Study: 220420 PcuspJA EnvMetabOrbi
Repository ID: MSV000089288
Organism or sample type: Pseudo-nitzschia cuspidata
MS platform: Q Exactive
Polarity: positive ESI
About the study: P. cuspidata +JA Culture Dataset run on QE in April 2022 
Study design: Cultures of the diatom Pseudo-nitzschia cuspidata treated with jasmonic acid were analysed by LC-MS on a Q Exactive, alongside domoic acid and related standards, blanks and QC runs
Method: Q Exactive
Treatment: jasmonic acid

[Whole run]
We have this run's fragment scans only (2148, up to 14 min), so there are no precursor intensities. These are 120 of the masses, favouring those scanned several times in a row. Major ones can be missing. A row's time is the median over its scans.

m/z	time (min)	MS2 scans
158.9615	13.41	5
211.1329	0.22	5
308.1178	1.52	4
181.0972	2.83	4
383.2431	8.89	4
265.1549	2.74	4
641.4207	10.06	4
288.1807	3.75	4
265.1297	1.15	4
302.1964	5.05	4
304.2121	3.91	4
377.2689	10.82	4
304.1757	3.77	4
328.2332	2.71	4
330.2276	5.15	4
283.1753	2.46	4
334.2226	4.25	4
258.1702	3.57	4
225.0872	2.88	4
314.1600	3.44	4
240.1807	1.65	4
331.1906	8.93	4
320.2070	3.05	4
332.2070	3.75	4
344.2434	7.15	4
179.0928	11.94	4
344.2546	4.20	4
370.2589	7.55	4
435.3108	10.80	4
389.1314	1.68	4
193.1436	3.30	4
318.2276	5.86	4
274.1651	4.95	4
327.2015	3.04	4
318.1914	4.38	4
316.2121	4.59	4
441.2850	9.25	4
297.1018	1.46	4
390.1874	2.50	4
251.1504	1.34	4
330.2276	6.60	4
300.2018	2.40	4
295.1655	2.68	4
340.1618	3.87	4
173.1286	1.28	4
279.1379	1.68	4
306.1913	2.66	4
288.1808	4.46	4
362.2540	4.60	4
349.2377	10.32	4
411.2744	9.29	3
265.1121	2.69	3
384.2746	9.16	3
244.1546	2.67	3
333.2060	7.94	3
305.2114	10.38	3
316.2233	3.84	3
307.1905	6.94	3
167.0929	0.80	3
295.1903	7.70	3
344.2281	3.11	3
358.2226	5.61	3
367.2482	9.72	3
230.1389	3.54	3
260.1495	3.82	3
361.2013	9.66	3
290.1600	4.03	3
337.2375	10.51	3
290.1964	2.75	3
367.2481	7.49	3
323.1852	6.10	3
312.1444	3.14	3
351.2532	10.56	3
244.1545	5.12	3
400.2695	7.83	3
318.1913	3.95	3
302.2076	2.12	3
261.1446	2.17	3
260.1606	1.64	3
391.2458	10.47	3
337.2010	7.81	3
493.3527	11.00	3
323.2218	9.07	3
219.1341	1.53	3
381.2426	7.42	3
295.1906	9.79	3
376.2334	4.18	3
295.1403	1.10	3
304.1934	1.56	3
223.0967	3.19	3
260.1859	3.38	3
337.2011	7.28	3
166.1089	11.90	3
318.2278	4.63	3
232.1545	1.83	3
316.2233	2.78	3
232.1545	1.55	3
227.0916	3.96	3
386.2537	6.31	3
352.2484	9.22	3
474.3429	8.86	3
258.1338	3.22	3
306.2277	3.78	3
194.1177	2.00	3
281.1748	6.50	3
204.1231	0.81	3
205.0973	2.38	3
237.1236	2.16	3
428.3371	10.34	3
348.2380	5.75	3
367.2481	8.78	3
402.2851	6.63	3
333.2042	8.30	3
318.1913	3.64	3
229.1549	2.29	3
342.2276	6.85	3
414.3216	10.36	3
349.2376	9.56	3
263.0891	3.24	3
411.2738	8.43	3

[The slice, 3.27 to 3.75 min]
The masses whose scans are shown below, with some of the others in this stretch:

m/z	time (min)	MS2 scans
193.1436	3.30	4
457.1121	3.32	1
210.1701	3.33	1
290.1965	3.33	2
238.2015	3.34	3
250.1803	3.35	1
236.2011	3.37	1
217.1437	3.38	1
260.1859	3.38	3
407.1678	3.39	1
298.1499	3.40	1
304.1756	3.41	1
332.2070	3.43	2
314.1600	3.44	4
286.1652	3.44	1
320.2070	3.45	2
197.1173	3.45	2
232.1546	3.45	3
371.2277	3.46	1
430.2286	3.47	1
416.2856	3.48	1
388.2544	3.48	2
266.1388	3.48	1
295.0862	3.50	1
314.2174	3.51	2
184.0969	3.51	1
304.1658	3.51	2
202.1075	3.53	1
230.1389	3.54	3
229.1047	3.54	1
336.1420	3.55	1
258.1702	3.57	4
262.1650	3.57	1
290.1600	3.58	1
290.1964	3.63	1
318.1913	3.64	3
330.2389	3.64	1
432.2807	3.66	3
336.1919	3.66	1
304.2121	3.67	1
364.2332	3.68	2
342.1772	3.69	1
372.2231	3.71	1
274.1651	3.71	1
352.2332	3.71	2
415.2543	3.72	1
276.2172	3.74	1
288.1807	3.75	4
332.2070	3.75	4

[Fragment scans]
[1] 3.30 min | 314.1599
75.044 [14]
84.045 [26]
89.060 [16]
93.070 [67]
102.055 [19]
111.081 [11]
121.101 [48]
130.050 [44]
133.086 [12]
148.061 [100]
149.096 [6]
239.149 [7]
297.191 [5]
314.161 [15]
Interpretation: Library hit: CC(=CCNC(CCC(=O)O)C(=O)O)CCC=C(C)C(=O)O; C15H23NO6; [M+H]+.
Assigned peaks:
314.161: C15H24NO6+ (precursor)
149.096: C10H13O+
148.061: C5H10NO4+ (piece *NC(CCC(=O)O)C(=O)O)
130.050: C5H8NO3+
111.081: C7H11O+
102.055: C4H8NO2+
93.070: C7H9+
84.045: C4H6NO+
75.044: C3H7O2+

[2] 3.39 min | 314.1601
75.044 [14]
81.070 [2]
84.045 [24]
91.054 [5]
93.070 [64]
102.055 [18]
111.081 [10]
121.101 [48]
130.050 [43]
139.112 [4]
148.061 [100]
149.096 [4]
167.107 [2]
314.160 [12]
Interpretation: Level 2: C15H23NO6 | [M+H]+ | CC(=CCNC(CCC(=O)O)C(=O)O)CCC=C(C)C(=O)O.
Assigned peaks:
314.160: C15H24NO6+ (precursor)
167.107: C10H15O2+ (piece *CC=C(C)CCC=C(C)C(=O)O)
149.096: C10H13O+
148.061: C5H10NO4+ (piece *NC(CCC(=O)O)C(=O)O)
139.112: C9H15O+
130.050: C5H8NO3+
111.081: C7H11O+
102.055: C4H8NO2+
93.070: C7H9+
91.054: C7H7+
84.045: C4H6NO+
81.070: C6H9+
75.044: C3H7O2+

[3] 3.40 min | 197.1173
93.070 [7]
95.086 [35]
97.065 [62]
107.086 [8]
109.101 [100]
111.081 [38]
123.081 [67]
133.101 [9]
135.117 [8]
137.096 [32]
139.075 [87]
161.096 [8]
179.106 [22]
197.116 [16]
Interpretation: Ion formula C11H17O3+; adduct and structure open. Confidence 0.99.
Assigned peaks:
197.116: C11H17O3+ (precursor)
179.106: C11H15O2+ loss of H2O
161.096: C11H13O+ loss of 2 H2O
139.075: C8H11O2+ loss of C3H6O
135.117: C10H15+ loss of CH2O3
111.081: C7H11O+ loss of C4H6O2
109.101: C8H13+ loss of C3H4O3
107.086: C8H11+ loss of C3H6O3
97.065: C6H9O+
95.086: C7H11+
93.070: C7H9+

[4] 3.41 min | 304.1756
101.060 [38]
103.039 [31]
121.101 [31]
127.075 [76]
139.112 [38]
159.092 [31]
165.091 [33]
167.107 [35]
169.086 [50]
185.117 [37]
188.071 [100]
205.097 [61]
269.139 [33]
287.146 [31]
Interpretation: Ion formula C14H26NO6+; adduct and structure open. Confidence 0.98.
Assigned peaks:
269.139: C14H21O5+ loss of H2O + NH3
188.071: C11H10NO2+
185.117: C10H17O3+
169.086: C9H13O3+
167.107: C10H15O2+
165.091: C10H13O2+
139.112: C9H15O+
127.075: C7H11O2+
103.039: C4H7O3+
101.060: C5H9O2+

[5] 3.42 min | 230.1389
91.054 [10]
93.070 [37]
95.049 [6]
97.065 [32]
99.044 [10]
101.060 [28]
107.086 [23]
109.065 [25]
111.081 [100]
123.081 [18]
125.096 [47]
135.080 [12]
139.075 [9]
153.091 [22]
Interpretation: Ion C11H20NO4+, likely [M+NH4]+ of C11H16O4; structure open. Confidence 0.96.
Assigned peaks:
153.091: C9H13O2+ loss of C2H7NO2
139.075: C8H11O2+ loss of C3H9NO2
135.080: C9H11O+
125.096: C8H13O+
111.081: C7H11O+
109.065: C7H9O+
107.086: C8H11+
101.060: C5H9O2+
99.044: C5H7O2+
97.065: C6H9O+
95.049: C6H7O+
93.070: C7H9+
91.054: C7H7+

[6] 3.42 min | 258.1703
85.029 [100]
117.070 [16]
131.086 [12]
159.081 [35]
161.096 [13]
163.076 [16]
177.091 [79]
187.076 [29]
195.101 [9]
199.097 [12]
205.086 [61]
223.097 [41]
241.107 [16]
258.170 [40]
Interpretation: Level 3: CAR 6:1 | C13H23NO4 | [M+H]+.
Assigned peaks:
258.170: C13H24NO4+ (precursor)
199.097: C10H15O4+ loss of C3H9N
195.101: C11H15O3+
177.091: C11H13O2+
163.076: C10H11O2+
161.096: C11H13O+
159.081: C11H11O+
131.086: C10H11+
117.070: C9H9+
85.029: C4H5O2+

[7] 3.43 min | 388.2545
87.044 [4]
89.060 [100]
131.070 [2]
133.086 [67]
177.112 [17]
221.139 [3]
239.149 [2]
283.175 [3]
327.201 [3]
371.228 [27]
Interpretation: C16H34O9, seen as [M+NH4]+; assigned to Octaethylene glycol, OCCOCCOCCOCCOCCOCCOCCOCCO. Confidence 0.91. Likely class: Organooxygen compounds.
Candidates for C16H34O9 [M+NH4]+, with the chance of each:
Octaethylene glycol, OCCOCCOCCOCCOCCOCCOCCOCCO, p=0.91
something else, p=0.09
Assigned peaks:
371.228: C16H35O9+ loss of NH3
177.112: C8H17O4+ (piece *CCOCCOCCOCCO)
89.060: C4H9O2+ (piece *CCOCCO)
87.044: C4H7O2+

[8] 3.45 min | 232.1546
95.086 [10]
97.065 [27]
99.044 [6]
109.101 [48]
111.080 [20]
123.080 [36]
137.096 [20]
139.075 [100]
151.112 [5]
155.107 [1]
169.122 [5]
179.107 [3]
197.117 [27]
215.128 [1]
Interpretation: Ion formula C11H22NO4+; adduct and structure open. Confidence 1.00.
Assigned peaks:
197.117: C11H17O3+ loss of H2O + NH3
169.122: C10H17O2+ loss of CH5NO2
151.112: C10H15O+
139.075: C8H11O2+
111.080: C7H11O+
109.101: C8H13+
99.044: C5H7O2+
97.065: C6H9O+
95.086: C7H11+

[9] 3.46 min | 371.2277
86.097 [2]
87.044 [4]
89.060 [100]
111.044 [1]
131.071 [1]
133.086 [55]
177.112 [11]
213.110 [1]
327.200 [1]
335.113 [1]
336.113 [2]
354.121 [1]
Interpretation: Elutes with scan 7, and together they fit one molecule, C16H34O9, as [M+NH4]+ there and [M+H]+ here. C16H34O9, seen as [M+H]+; assigned to Octaethylene glycol, OCCOCCOCCOCCOCCOCCOCCOCCO. Confidence 0.92. Likely class: Organooxygen compounds.
Candidates for C16H34O9 [M+H]+, with the chance of each:
Octaethylene glycol, OCCOCCOCCOCCOCCOCCOCCOCCO, p=0.92
something else, p=0.08
Assigned peaks:
177.112: C8H17O4+ (piece *CCOCCOCCOCCO)
89.060: C4H9O2+ (piece *CCOCCO)

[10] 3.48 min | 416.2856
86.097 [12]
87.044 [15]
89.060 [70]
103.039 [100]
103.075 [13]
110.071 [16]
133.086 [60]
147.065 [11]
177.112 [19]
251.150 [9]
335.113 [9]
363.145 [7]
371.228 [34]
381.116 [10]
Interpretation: Ion C18H42NO9+, likely [M+NH4]+ of C18H38O9; structure open. Confidence 0.94. Likely class: Organooxygen compounds.
Assigned peaks:
371.228: C16H35O9+ loss of C2H7N
177.112: C8H17O4+
147.065: C6H11O4+
103.075: C5H11O2+
103.039: C4H7O3+
89.060: C4H9O2+
87.044: C4H7O2+

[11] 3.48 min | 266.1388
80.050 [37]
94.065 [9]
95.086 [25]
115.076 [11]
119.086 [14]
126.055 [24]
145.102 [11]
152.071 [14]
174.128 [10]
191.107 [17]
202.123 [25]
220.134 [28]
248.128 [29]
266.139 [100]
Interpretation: Ion formula C14H20NO4+; adduct and structure open. Confidence 0.99.
Assigned peaks:
266.139: C14H20NO4+ (precursor)
248.128: C14H18NO3+ loss of H2O
220.134: C13H18NO2+ loss of CH2O2
202.123: C13H16NO+ loss of CH2O2 + H2O
191.107: C12H15O2+ loss of C2H5NO2
174.128: C12H16N+ loss of C2H4O4
152.071: C8H10NO2+
145.102: C11H13+
126.055: C6H8NO2+
119.086: C9H11+
115.076: C6H11O2+
95.086: C7H11+
94.065: C6H8N+
80.050: C5H6N+

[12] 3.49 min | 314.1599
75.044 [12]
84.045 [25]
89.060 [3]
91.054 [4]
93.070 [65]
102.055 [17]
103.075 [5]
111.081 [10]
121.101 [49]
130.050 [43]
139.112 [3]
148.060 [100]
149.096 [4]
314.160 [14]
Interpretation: [M+H]+ of C15H23NO6; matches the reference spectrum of CC(=CCNC(CCC(=O)O)C(=O)O)CCC=C(C)C(=O)O.
Assigned peaks:
314.160: C15H24NO6+ (precursor)
149.096: C10H13O+
148.060: C5H10NO4+ (piece *NC(CCC(=O)O)C(=O)O)
139.112: C9H15O+
130.050: C5H8NO3+
111.081: C7H11O+
102.055: C4H8NO2+
93.070: C7H9+
91.054: C7H7+
84.045: C4H6NO+
75.044: C3H7O2+

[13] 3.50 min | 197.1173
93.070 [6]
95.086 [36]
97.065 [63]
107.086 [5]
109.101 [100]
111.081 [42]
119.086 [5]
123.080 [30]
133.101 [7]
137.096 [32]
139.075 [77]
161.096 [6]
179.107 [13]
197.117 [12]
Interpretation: Ion formula C11H17O3+; adduct and structure open. Confidence 0.99.
Assigned peaks:
197.117: C11H17O3+ (precursor)
179.107: C11H15O2+ loss of H2O
161.096: C11H13O+ loss of 2 H2O
139.075: C8H11O2+ loss of C3H6O
119.086: C9H11+ loss of C2H6O3
111.081: C7H11O+ loss of C4H6O2
109.101: C8H13+ loss of C3H4O3
107.086: C8H11+ loss of C3H6O3
97.065: C6H9O+
95.086: C7H11+
93.070: C7H9+

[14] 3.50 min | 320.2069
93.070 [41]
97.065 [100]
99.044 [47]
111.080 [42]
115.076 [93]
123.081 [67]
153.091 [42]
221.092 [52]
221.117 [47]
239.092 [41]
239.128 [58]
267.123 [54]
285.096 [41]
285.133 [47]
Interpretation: Best ion formula, uncertain: C15H30NO6+. Confidence 0.64.
Assigned peaks:
239.128: C13H19O4+
221.117: C13H17O3+
153.091: C9H13O2+
115.076: C6H11O2+
111.080: C7H11O+
99.044: C5H7O2+
97.065: C6H9O+
93.070: C7H9+

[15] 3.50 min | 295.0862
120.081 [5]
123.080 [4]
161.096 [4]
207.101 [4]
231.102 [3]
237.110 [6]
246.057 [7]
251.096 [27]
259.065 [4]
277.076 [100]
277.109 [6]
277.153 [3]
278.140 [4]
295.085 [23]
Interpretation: Ion C12H15N4O3S+, likely [M+H]+ of C12H14N4O3S; structure open. Confidence 0.87.
Assigned peaks:
295.085: C12H15N4O3S+ (precursor)
277.076: C12H13N4O2S+ loss of H2O
251.096: C11H15N4OS+ loss of CO2
120.081: C8H10N+

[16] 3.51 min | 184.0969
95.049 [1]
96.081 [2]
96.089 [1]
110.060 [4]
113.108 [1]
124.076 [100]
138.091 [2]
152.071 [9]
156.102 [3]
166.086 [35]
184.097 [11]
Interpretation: Ion formula C9H14NO3+; adduct and structure open. Confidence 1.00.
Assigned peaks:
184.097: C9H14NO3+ (precursor)
166.086: C9H12NO2+ loss of H2O
152.071: C8H10NO2+ loss of CH4O
124.076: C7H10NO+ loss of C2H4O2
110.060: C6H8NO+ loss of C3H6O2

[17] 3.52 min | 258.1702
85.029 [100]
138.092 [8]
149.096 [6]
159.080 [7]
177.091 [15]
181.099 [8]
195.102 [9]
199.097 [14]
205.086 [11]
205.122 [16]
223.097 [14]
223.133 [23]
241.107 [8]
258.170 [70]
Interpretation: Lipid: CAR 6:1 (C13H23NO4, [M+H]+).
Assigned peaks:
258.170: C13H24NO4+ (precursor)
223.133: C13H19O3+ loss of H2O + NH3
205.122: C13H17O2+ loss of 2 H2O + NH3
199.097: C10H15O4+ loss of C3H9N
195.102: C11H15O3+
177.091: C11H13O2+
159.080: C11H11O+
149.096: C10H13O+
138.092: C8H12NO+
85.029: C4H5O2+

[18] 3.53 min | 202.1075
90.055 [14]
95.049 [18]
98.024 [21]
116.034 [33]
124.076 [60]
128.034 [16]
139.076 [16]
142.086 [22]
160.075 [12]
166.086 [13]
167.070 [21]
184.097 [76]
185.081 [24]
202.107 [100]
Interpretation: Ion formula C9H16NO4+; adduct and structure open. Confidence 1.00.
Assigned peaks:
202.107: C9H16NO4+ (precursor)
185.081: C9H13O4+ loss of NH3
184.097: C9H14NO3+ loss of H2O
167.070: C9H11O3+ loss of H2O + NH3
166.086: C9H12NO2+ loss of 2 H2O
142.086: C7H12NO2+ loss of C2H4O2
139.076: C8H11O2+ loss of CH5NO2
128.034: C5H6NO3+ loss of C4H10O
124.076: C7H10NO+ loss of C2H6O3
116.034: C4H6NO3+ loss of C5H10O
98.024: C4H4NO2+
95.049: C6H7O+
90.055: C3H8NO2+

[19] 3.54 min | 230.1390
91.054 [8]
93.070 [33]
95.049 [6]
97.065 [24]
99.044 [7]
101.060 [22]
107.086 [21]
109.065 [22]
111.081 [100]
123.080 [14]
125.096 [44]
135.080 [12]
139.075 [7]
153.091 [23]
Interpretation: Ion formula C11H20NO4+; adduct and structure open. Confidence 1.00.
Assigned peaks:
153.091: C9H13O2+ loss of C2H7NO2
139.075: C8H11O2+ loss of C3H9NO2
135.080: C9H11O+
125.096: C8H13O+
111.081: C7H11O+
109.065: C7H9O+
107.086: C8H11+
101.060: C5H9O2+
99.044: C5H7O2+
97.065: C6H9O+
95.049: C6H7O+
93.070: C7H9+
91.054: C7H7+

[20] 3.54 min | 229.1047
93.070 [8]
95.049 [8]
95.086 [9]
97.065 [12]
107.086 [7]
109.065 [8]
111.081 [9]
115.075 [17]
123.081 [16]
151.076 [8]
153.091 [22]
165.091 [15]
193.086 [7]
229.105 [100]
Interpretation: Best ion formula, uncertain: C9H18NaO5+. This spectrum alone may not be enough to confirm it. Confidence 0.68.
Assigned peaks:
229.105: C9H18NaO5+ (precursor)
153.091: C9H13O2+
151.076: C9H11O2+
115.075: C6H11O2+
111.081: C7H11O+
109.065: C7H9O+
107.086: C8H11+
97.065: C6H9O+
95.086: C7H11+
95.049: C6H7O+
93.070: C7H9+

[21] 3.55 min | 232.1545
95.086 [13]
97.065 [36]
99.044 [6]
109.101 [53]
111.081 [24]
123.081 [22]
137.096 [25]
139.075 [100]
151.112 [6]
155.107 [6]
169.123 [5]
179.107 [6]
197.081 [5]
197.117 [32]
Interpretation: Ion formula C11H22NO4+; adduct and structure open. Confidence 1.00.
Assigned peaks:
197.117: C11H17O3+ loss of H2O + NH3
179.107: C11H15O2+ loss of 2 H2O + NH3
169.123: C10H17O2+ loss of CH5NO2
155.107: C9H15O2+ loss of C2H7NO2
151.112: C10H15O+
139.075: C8H11O2+
111.081: C7H11O+
109.101: C8H13+
99.044: C5H7O2+
97.065: C6H9O+
95.086: C7H11+

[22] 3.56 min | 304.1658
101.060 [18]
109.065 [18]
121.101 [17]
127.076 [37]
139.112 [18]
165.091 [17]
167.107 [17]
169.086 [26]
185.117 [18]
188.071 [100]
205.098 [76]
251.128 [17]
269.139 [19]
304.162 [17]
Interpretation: [M+H]+ of C16H21N3O3; probably Val-trp, CC(C)C(N)C(=O)NC(Cc1c[nH]c2ccccc12)C(=O)O or a near isomer. Confidence 0.76. Likely class: Carboxylic acids and derivatives.
Candidates for C16H21N3O3 [M+H]+, with the chance of each:
Val-trp, CC(C)C(N)C(=O)NC(Cc1c[nH]c2ccccc12)C(=O)O, p=0.27
something else, p=0.73
Assigned peaks:
205.098: C11H13N2O2+ loss of C5H9NO
188.071: C11H10NO2+
185.117: C10H17O3+
169.086: C9H13O3+
167.107: C10H15O2+
165.091: C10H13O2+
139.112: C9H15O+
127.076: C7H11O2+
109.065: C7H9O+
101.060: C5H9O2+

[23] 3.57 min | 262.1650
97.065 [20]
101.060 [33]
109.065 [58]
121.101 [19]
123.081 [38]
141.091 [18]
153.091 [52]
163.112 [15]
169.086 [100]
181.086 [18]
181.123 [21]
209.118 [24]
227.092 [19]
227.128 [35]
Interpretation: Ion C12H24NO5+, likely [M+NH4]+ of C12H20O5; structure open. Confidence 0.95.
Assigned peaks:
227.128: C12H19O4+ loss of H2O + NH3
209.118: C12H17O3+ loss of 2 H2O + NH3
181.123: C11H17O2+
181.086: C10H13O3+
169.086: C9H13O3+
163.112: C11H15O+
153.091: C9H13O2+
141.091: C8H13O2+
109.065: C7H9O+
101.060: C5H9O2+
97.065: C6H9O+

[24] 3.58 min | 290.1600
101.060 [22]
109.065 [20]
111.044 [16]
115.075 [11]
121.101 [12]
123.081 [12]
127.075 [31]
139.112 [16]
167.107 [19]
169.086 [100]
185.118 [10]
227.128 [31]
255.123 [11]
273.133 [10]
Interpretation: Ion formula C13H24NO6+; adduct and structure open. Confidence 0.99.
Assigned peaks:
273.133: C13H21O6+ loss of NH3
255.123: C13H19O5+ loss of H2O + NH3
227.128: C12H19O4+ loss of CH5NO2
185.118: C10H17O3+
169.086: C9H13O3+
167.107: C10H15O2+
139.112: C9H15O+
127.075: C7H11O2+
115.075: C6H11O2+
111.044: C6H7O2+
109.065: C7H9O+
101.060: C5H9O2+

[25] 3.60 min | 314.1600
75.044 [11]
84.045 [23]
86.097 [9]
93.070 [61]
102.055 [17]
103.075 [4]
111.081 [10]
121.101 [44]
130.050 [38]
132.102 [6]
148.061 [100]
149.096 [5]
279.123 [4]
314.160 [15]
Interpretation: [M+H]+ of C15H23NO6; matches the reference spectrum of CC(=CCNC(CCC(=O)O)C(=O)O)CCC=C(C)C(=O)O.
Assigned peaks:
314.160: C15H24NO6+ (precursor)
149.096: C10H13O+
148.061: C5H10NO4+ (piece *NC(CCC(=O)O)C(=O)O)
130.050: C5H8NO3+
111.081: C7H11O+
102.055: C4H8NO2+
93.070: C7H9+
84.045: C4H6NO+
75.044: C3H7O2+

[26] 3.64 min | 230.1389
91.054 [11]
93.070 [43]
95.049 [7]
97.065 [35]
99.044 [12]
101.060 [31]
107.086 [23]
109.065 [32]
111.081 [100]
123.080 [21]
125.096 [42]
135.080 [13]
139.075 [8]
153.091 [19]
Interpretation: Ion formula C11H20NO4+; adduct and structure open. Confidence 1.00.
Assigned peaks:
153.091: C9H13O2+ loss of C2H7NO2
139.075: C8H11O2+ loss of C3H9NO2
135.080: C9H11O+
125.096: C8H13O+
111.081: C7H11O+
109.065: C7H9O+
107.086: C8H11+
101.060: C5H9O2+
99.044: C5H7O2+
97.065: C6H9O+
95.049: C6H7O+
93.070: C7H9+
91.054: C7H7+

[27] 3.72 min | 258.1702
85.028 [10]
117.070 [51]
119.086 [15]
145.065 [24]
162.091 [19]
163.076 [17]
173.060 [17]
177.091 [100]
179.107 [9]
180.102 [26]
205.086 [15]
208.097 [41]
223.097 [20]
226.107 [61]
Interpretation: Ion formula C13H24NO4+; adduct and structure open. Confidence 0.96.
Assigned peaks:
180.102: C10H14NO2+
179.107: C11H15O2+
177.091: C11H13O2+
163.076: C10H11O2+
162.091: C10H12NO+
145.065: C10H9O+
119.086: C9H11+
117.070: C9H9+
85.028: C4H5O2+

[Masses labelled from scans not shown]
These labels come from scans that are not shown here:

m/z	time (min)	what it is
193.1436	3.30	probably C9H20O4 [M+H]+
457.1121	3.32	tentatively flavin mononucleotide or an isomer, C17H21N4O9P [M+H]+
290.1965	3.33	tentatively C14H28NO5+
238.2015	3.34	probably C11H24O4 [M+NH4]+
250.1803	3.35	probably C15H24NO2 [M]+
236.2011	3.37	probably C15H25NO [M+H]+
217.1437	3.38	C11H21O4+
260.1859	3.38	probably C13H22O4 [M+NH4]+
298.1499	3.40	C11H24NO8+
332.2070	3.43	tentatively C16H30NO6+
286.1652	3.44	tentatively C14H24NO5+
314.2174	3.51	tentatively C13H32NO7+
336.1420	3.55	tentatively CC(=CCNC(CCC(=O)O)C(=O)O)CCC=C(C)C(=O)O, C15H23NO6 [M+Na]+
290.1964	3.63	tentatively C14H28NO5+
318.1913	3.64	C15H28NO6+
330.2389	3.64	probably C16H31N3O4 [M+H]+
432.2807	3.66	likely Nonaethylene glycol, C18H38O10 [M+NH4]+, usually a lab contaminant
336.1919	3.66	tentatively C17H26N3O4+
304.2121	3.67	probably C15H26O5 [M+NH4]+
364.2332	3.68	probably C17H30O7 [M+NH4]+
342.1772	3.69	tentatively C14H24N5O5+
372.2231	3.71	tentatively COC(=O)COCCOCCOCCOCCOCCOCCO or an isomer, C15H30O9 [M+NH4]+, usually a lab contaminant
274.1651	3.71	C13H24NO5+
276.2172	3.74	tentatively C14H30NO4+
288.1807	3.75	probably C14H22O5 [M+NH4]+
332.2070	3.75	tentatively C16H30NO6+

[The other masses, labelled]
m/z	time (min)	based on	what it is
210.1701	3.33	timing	probably [M+NH4]+ of the molecule that gives 193.1436 (C9H20O4)
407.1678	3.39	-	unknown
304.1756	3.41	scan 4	C14H26NO6+
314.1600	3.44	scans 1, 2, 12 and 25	putatively CC(=CCNC(CCC(=O)O)C(=O)O)CCC=C(C)C(=O)O, C15H23NO6 [M+H]+
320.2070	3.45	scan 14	tentatively C15H30NO6+
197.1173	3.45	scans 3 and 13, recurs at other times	C11H17O3+ (perhaps background, or a peak's tail)
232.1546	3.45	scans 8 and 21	C11H22NO4+
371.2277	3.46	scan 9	Octaethylene glycol, C16H34O9 [M+H]+, usually a lab contaminant
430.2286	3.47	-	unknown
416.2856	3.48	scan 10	probably C18H38O9 [M+NH4]+
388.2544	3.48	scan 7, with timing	probably [M+NH4]+ of the molecule that gives 371.2277 (Octaethylene glycol), usually a lab contaminant
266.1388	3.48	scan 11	C14H20NO4+
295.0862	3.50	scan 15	probably C12H14N4O3S [M+H]+
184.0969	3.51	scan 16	C9H14NO3+
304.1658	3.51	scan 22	likely Val-trp or an isomer, C16H21N3O3 [M+H]+
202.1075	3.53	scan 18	C9H16NO4+
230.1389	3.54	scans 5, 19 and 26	probably C11H16O4 [M+NH4]+
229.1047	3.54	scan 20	tentatively C9H18NaO5+
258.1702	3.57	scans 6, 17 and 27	CAR 6:1, C13H23NO4 [M+H]+
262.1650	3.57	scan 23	probably C12H20O5 [M+NH4]+
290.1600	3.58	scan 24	C13H24NO6+
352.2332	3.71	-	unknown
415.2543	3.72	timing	probably [M+H]+ of the molecule that gives 432.2807 (likely Nonaethylene glycol), usually a lab contaminant

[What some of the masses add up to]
- At 3.30 min, 2 masses probably come from one molecule, C9H20O4: 193.1436 [M+H]+ and 210.1701 [M+NH4]+.
- At 3.46 min, 2 masses probably come from one molecule, Octaethylene glycol (C16H34O9), usually a lab contaminant: 371.2277 [M+H]+ and 388.2544 [M+NH4]+.
- At 3.66 min, 2 masses probably come from one molecule, likely Nonaethylene glycol (C18H38O10), usually a lab contaminant: 432.2807 [M+NH4]+ and 415.2543 [M+H]+.